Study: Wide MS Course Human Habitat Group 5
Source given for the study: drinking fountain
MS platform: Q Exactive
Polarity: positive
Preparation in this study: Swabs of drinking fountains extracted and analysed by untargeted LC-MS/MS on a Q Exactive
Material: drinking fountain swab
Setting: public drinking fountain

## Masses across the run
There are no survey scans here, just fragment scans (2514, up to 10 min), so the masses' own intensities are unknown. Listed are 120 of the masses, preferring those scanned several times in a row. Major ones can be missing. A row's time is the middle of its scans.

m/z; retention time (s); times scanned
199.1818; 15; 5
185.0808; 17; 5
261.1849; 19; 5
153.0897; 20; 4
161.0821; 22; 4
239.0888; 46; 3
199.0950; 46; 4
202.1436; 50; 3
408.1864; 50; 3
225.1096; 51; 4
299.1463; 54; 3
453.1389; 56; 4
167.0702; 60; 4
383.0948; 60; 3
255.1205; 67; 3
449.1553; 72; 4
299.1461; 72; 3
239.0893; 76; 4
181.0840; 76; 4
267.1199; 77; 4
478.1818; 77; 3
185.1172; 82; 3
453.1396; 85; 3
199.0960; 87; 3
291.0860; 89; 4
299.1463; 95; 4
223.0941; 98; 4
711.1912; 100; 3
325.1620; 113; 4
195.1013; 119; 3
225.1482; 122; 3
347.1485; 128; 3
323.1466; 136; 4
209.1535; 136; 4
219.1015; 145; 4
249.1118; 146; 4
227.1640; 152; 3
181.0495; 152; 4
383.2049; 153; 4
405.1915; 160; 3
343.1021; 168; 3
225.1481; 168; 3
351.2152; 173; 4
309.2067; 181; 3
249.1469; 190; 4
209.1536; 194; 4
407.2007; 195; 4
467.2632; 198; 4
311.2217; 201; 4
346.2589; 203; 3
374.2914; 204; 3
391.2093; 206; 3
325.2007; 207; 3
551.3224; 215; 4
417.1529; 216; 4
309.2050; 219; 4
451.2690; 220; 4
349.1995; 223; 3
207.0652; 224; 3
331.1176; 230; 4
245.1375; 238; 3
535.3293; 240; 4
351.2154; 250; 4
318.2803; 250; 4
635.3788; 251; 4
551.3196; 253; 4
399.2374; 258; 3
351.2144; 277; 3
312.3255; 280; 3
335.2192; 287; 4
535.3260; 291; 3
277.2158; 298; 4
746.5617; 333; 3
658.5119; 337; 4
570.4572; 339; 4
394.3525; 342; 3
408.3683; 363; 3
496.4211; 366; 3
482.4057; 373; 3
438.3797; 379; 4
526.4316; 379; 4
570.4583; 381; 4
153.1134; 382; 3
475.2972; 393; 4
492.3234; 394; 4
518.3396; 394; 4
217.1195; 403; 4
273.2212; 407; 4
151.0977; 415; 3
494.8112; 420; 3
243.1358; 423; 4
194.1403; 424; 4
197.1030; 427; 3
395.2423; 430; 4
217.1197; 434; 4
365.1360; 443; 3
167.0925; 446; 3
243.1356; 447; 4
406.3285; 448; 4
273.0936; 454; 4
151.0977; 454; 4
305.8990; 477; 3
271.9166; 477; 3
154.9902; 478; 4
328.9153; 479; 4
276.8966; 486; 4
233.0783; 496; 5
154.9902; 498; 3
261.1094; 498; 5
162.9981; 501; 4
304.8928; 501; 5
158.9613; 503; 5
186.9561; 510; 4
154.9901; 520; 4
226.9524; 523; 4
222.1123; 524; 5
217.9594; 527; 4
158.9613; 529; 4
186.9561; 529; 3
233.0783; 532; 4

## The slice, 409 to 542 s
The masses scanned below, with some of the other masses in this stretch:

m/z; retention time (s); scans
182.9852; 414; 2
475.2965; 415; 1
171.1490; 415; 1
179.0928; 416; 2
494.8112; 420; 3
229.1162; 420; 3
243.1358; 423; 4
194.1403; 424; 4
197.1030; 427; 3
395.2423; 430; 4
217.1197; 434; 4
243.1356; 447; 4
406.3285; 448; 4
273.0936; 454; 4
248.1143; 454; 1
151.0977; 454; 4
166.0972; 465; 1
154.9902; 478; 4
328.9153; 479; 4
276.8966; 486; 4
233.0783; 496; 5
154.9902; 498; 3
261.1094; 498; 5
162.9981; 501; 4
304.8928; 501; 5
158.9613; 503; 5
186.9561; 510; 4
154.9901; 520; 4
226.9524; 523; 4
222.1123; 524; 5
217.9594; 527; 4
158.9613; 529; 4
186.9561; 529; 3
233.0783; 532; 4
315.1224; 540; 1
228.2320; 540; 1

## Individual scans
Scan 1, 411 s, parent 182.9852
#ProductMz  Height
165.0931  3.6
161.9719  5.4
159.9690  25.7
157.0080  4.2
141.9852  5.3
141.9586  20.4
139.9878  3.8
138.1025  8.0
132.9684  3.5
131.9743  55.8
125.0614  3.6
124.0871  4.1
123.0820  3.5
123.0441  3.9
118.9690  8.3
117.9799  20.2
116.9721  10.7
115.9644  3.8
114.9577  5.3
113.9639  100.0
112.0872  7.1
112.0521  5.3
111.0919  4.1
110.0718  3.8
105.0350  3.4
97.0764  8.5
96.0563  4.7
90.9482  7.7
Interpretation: Likely inorganic or metal-containing ion.

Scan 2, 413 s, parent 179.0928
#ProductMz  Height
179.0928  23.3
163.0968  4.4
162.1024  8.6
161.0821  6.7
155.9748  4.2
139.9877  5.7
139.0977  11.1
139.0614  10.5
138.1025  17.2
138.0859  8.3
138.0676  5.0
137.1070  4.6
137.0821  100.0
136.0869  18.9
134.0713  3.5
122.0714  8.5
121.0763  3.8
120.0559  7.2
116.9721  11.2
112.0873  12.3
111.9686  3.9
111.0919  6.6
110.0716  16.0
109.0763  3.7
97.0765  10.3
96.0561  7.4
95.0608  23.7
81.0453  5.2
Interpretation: Ion C8H11N4O+, likely [M+H]+ of C8H10N4O; structure open.
Peak formulas, by exact mass:
- 179.0928 precursor
- 161.0821 C8H9N4+
- 139.0614 C5H7N4O+
- 137.0821 C6H9N4+
- 136.0869 C7H10N3+
- 122.0714 C6H8N3+
- 120.0559 C6H6N3+
- 112.0873 C5H10N3+
- 111.0919 C6H11N2+
- 110.0716 C5H8N3+
- 97.0765 C5H9N2+
- 96.0561 C4H6N3+
- 95.0608 C5H7N2+
- 81.0453 C4H5N2+

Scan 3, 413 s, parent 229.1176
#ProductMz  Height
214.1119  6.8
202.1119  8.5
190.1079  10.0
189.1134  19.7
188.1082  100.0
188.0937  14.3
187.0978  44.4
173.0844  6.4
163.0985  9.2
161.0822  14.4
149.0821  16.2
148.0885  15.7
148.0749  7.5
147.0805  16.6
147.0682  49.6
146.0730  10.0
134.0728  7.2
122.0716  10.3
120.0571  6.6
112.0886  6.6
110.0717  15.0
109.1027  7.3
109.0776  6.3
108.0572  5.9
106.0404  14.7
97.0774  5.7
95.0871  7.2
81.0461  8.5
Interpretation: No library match. Formula: undetermined. By mass alone: 161.0822 C8H9N4+, 149.0821 C7H9N4+, 122.0716 C6H8N3+.

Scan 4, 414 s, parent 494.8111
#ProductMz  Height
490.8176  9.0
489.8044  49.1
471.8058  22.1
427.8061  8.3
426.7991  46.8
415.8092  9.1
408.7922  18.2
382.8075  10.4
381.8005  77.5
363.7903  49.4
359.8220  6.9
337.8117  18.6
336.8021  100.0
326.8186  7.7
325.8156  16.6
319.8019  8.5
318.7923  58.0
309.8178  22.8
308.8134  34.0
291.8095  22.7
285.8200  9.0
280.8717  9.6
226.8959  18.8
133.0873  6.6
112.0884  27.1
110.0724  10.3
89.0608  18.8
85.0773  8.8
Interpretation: Likely inorganic or metal-containing ion.

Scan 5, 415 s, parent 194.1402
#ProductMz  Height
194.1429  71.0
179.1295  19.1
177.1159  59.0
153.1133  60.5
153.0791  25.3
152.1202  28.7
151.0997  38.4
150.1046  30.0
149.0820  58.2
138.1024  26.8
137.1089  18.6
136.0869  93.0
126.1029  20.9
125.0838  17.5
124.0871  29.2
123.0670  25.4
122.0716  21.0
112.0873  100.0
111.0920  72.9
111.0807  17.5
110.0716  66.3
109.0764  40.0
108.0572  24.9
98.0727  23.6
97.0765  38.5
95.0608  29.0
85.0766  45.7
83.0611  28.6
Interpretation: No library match. Formula candidates: C9H16N5+, score 0.83. The first would be C9H15N5 as [M+H]+. If C9H16N5+: assigned ions: 153.1133 C7H13N4+, 149.0820 C7H9N4+, 138.1024 C7H12N3+, 136.0869 C7H10N3+, 126.1029 C6H12N3+, 124.0871 C6H10N3+, 122.0716 C6H8N3+, 112.0873 C5H10N3+, 111.0920 C6H11N2+, 110.0716 C5H8N3+, 109.0764 C6H9N2+, 97.0765 C5H9N2+, 95.0608 C5H7N2+, 85.0766 C4H9N2+, 83.0611 C4H7N2+. Mass differences fit C2H7N to 149.0820.

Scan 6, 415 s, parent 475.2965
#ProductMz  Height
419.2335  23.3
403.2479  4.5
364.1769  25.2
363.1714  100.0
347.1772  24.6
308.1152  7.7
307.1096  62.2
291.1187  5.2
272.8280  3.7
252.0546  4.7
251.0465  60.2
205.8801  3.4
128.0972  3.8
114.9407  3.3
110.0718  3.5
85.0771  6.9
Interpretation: Ion C28H44O4P+, likely [M+H]+ of C28H43O4P; structure open. Likely class: Organic phosphoric acids and derivatives.
Peak formulas, by exact mass:
- 419.2335 C24H36O4P+
- 363.1714 C20H28O4P+
- 347.1772 C20H28O3P+
- 307.1096 C16H20O4P+
- 251.0465 C12H12O4P+

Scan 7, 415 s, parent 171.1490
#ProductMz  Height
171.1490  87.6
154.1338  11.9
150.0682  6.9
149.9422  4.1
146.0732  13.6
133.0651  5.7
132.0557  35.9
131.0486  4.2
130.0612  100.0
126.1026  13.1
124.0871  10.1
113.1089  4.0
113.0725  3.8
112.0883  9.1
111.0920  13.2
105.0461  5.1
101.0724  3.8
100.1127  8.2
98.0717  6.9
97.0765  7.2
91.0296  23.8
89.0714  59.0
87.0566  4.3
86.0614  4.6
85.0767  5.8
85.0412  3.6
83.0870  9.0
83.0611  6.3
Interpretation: Best ion formula, uncertain: C9H19N2O+. This spectrum alone may not be enough to confirm it.

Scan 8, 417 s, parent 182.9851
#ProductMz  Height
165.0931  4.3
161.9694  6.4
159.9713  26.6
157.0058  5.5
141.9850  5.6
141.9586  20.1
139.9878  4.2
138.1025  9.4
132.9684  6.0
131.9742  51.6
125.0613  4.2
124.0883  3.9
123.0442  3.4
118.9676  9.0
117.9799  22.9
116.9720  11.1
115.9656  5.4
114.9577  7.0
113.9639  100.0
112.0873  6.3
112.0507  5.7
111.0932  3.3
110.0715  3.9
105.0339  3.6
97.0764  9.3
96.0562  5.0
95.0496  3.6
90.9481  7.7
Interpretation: Likely inorganic or metal-containing ion.

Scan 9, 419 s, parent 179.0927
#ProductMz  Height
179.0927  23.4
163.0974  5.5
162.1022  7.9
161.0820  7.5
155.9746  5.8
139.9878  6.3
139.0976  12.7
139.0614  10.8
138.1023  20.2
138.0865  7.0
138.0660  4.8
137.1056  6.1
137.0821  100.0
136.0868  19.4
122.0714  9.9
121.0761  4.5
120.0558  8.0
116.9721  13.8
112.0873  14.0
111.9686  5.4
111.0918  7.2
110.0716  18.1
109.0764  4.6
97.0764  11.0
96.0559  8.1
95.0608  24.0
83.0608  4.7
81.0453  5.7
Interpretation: Ion C8H11N4O+, likely [M+H]+ of C8H10N4O; structure open.
Peak formulas, by exact mass:
- 179.0927 precursor
- 161.0820 C8H9N4+
- 139.0614 C5H7N4O+
- 138.0660 C6H8N3O+
- 137.0821 C6H9N4+
- 136.0868 C7H10N3+
- 122.0714 C6H8N3+
- 121.0761 C7H9N2+
- 120.0558 C6H6N3+
- 112.0873 C5H10N3+
- 111.0918 C6H11N2+
- 110.0716 C5H8N3+
- 109.0764 C6H9N2+
- 97.0764 C5H9N2+
- 96.0559 C4H6N3+
- 95.0608 C5H7N2+
- 83.0608 C4H7N2+
- 81.0453 C4H5N2+

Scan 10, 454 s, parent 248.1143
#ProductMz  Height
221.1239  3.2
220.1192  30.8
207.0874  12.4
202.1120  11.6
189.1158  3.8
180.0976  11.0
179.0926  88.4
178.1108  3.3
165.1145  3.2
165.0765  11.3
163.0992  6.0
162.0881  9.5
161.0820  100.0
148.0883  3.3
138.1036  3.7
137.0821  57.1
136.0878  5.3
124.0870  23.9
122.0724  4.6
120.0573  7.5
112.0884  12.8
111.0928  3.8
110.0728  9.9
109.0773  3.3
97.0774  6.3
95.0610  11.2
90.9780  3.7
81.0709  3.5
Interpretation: Best ion formula, uncertain: C11H14N5O2+.
Peak formulas, by exact mass:
- 220.1192 C10H14N5O+
- 207.0874 C9H11N4O2+
- 179.0926 C8H11N4O+
- 165.0765 C7H9N4O+
- 161.0820 C8H9N4+
- 137.0821 C6H9N4+
- 136.0878 C7H10N3+
- 124.0870 C6H10N3+
- 95.0610 C5H7N2+

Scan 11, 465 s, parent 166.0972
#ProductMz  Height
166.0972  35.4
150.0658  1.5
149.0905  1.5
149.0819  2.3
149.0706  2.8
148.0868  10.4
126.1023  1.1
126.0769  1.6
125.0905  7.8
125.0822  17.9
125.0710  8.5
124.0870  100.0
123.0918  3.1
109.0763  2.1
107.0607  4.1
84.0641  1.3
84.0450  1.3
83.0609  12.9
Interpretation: Composition C8H12N3O+; not identified further.
Peak formulas, by exact mass:
- 166.0972 precursor
- 148.0868 C8H10N3+
- 125.0710 C6H9N2O+
- 124.0870 C6H10N3+
- 107.0607 C6H7N2+
- 83.0609 C4H7N2+

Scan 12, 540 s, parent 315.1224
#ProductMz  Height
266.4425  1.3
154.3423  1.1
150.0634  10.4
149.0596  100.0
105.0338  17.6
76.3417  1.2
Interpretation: [M+H]+ of C18H18O5; best candidate, uncertain: Diethylene glycol dibenzoate, O=C(OCCOCCOC(=O)c1ccccc1)c1ccccc1.
Peak formulas, by exact mass:
- 149.0596 C9H9O2+
- 105.0338 C7H5O+
Ranked candidates for C18H18O5 [M+H]+:
- 0.57 Diethylene glycol dibenzoate, O=C(OCCOCCOC(=O)c1ccccc1)c1ccccc1
- 0.43 none of these

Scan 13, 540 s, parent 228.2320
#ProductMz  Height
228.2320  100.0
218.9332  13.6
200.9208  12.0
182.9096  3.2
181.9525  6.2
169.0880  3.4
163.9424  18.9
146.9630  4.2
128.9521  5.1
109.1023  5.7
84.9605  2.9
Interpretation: Likely inorganic or metal-containing ion.

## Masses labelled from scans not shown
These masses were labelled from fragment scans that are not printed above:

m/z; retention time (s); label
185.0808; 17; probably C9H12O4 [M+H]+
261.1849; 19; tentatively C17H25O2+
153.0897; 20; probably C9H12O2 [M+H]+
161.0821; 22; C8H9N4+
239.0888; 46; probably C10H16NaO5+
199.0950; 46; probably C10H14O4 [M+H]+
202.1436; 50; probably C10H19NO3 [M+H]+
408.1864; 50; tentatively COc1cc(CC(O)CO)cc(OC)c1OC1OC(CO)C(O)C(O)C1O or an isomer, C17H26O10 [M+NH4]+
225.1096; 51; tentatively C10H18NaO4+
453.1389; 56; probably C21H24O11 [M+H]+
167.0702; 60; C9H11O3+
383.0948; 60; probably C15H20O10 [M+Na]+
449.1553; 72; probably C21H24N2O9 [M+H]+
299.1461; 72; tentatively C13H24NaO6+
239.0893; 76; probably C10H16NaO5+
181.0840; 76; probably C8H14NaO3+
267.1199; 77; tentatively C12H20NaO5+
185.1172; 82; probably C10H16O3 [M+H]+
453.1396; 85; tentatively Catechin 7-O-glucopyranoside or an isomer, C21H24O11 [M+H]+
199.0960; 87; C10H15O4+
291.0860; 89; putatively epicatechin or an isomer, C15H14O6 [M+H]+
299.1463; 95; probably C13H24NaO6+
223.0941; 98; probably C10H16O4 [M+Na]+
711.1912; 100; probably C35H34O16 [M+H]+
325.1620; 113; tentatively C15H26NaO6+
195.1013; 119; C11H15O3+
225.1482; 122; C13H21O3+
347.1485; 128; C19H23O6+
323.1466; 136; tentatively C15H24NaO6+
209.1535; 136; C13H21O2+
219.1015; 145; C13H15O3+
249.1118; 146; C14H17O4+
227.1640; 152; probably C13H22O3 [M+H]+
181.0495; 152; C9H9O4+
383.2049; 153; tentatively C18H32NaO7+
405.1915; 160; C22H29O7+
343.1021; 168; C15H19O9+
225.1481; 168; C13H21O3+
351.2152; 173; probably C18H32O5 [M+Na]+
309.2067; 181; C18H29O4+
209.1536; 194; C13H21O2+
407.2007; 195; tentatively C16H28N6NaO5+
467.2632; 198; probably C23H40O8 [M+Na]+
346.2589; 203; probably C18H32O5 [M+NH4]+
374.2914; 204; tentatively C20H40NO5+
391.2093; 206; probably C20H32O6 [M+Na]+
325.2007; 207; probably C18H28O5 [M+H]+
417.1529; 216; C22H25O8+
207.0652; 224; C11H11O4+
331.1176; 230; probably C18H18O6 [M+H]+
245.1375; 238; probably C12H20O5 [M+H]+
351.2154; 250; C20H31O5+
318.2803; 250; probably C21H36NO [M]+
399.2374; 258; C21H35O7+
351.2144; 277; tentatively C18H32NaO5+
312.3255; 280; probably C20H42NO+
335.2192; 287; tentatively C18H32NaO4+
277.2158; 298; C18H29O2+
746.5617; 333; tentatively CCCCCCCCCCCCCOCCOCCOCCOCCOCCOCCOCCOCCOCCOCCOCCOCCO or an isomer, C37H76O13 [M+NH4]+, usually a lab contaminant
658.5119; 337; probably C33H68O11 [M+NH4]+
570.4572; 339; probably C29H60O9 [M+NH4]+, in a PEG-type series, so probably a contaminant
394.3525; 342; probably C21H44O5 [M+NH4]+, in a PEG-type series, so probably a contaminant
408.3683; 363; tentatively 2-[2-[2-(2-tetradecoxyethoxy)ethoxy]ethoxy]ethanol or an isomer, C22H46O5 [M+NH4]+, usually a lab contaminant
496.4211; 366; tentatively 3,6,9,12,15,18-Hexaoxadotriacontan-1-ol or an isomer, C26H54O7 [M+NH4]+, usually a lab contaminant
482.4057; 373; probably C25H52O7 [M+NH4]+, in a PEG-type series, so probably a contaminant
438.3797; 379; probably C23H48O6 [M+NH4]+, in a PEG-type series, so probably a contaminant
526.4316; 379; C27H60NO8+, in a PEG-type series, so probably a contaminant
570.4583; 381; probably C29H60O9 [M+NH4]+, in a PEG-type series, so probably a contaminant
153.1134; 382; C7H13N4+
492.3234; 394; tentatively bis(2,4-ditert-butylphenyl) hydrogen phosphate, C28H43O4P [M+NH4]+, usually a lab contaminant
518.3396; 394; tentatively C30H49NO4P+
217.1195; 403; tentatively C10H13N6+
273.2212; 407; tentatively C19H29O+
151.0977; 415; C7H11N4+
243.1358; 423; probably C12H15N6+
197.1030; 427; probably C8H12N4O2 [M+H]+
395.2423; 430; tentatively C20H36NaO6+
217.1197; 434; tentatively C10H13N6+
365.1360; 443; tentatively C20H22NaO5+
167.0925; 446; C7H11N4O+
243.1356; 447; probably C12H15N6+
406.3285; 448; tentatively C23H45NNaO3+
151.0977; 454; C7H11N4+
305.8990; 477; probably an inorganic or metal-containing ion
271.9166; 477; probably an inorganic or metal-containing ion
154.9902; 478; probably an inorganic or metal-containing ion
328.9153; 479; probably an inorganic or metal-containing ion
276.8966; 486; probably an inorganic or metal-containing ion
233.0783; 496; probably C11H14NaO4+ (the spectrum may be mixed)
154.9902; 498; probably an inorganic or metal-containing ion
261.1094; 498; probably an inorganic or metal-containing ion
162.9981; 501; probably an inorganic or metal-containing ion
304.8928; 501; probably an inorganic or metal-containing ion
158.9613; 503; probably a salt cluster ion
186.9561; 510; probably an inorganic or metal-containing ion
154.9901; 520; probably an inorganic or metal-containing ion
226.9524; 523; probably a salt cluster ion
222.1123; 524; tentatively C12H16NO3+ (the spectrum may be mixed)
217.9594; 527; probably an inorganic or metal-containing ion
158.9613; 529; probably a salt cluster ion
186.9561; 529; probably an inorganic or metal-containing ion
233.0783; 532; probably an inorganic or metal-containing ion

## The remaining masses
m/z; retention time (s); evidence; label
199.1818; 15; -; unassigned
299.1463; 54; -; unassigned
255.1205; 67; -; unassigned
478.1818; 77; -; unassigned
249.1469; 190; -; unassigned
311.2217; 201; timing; probably [M+H-H2O]+ of the molecule that gives 346.2589 (C18H32O5)
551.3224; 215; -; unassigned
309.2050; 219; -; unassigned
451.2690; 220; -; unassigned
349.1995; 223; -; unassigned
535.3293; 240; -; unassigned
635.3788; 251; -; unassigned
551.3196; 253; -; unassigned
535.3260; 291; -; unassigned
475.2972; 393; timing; probably [M+H]+ of the molecule that gives 492.3234 (C28H43O4P), usually a lab contaminant
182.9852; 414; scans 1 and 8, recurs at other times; probably an inorganic or metal-containing ion (perhaps background, or a peak's tail)
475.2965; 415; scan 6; probably C28H43O4P [M+H]+
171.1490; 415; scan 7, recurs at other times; tentatively C9H19N2O+ (perhaps background, or a peak's tail)
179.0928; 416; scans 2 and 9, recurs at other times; probably C8H10N4O [M+H]+ (perhaps background, or a peak's tail)
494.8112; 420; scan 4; probably an inorganic or metal-containing ion
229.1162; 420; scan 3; unassigned
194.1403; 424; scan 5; unassigned
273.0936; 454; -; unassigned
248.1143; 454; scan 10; tentatively C11H14N5O2+
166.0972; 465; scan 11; C8H12N3O+
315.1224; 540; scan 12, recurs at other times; tentatively Diethylene glycol dibenzoate, C18H18O5 [M+H]+, usually a lab contaminant (perhaps background, or a peak's tail)
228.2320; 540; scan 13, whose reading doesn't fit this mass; unassigned

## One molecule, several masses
- At 203 s, 2 masses probably come from one molecule, C18H32O5: 346.2589 [M+NH4]+ and 311.2217 [M+H-H2O]+.
- At 394 s, 2 masses probably come from one molecule, tentatively bis(2,4-ditert-butylphenyl) hydrogen phosphate (C28H43O4P), usually a lab contaminant: 492.3234 [M+NH4]+ and 475.2972 [M+H]+.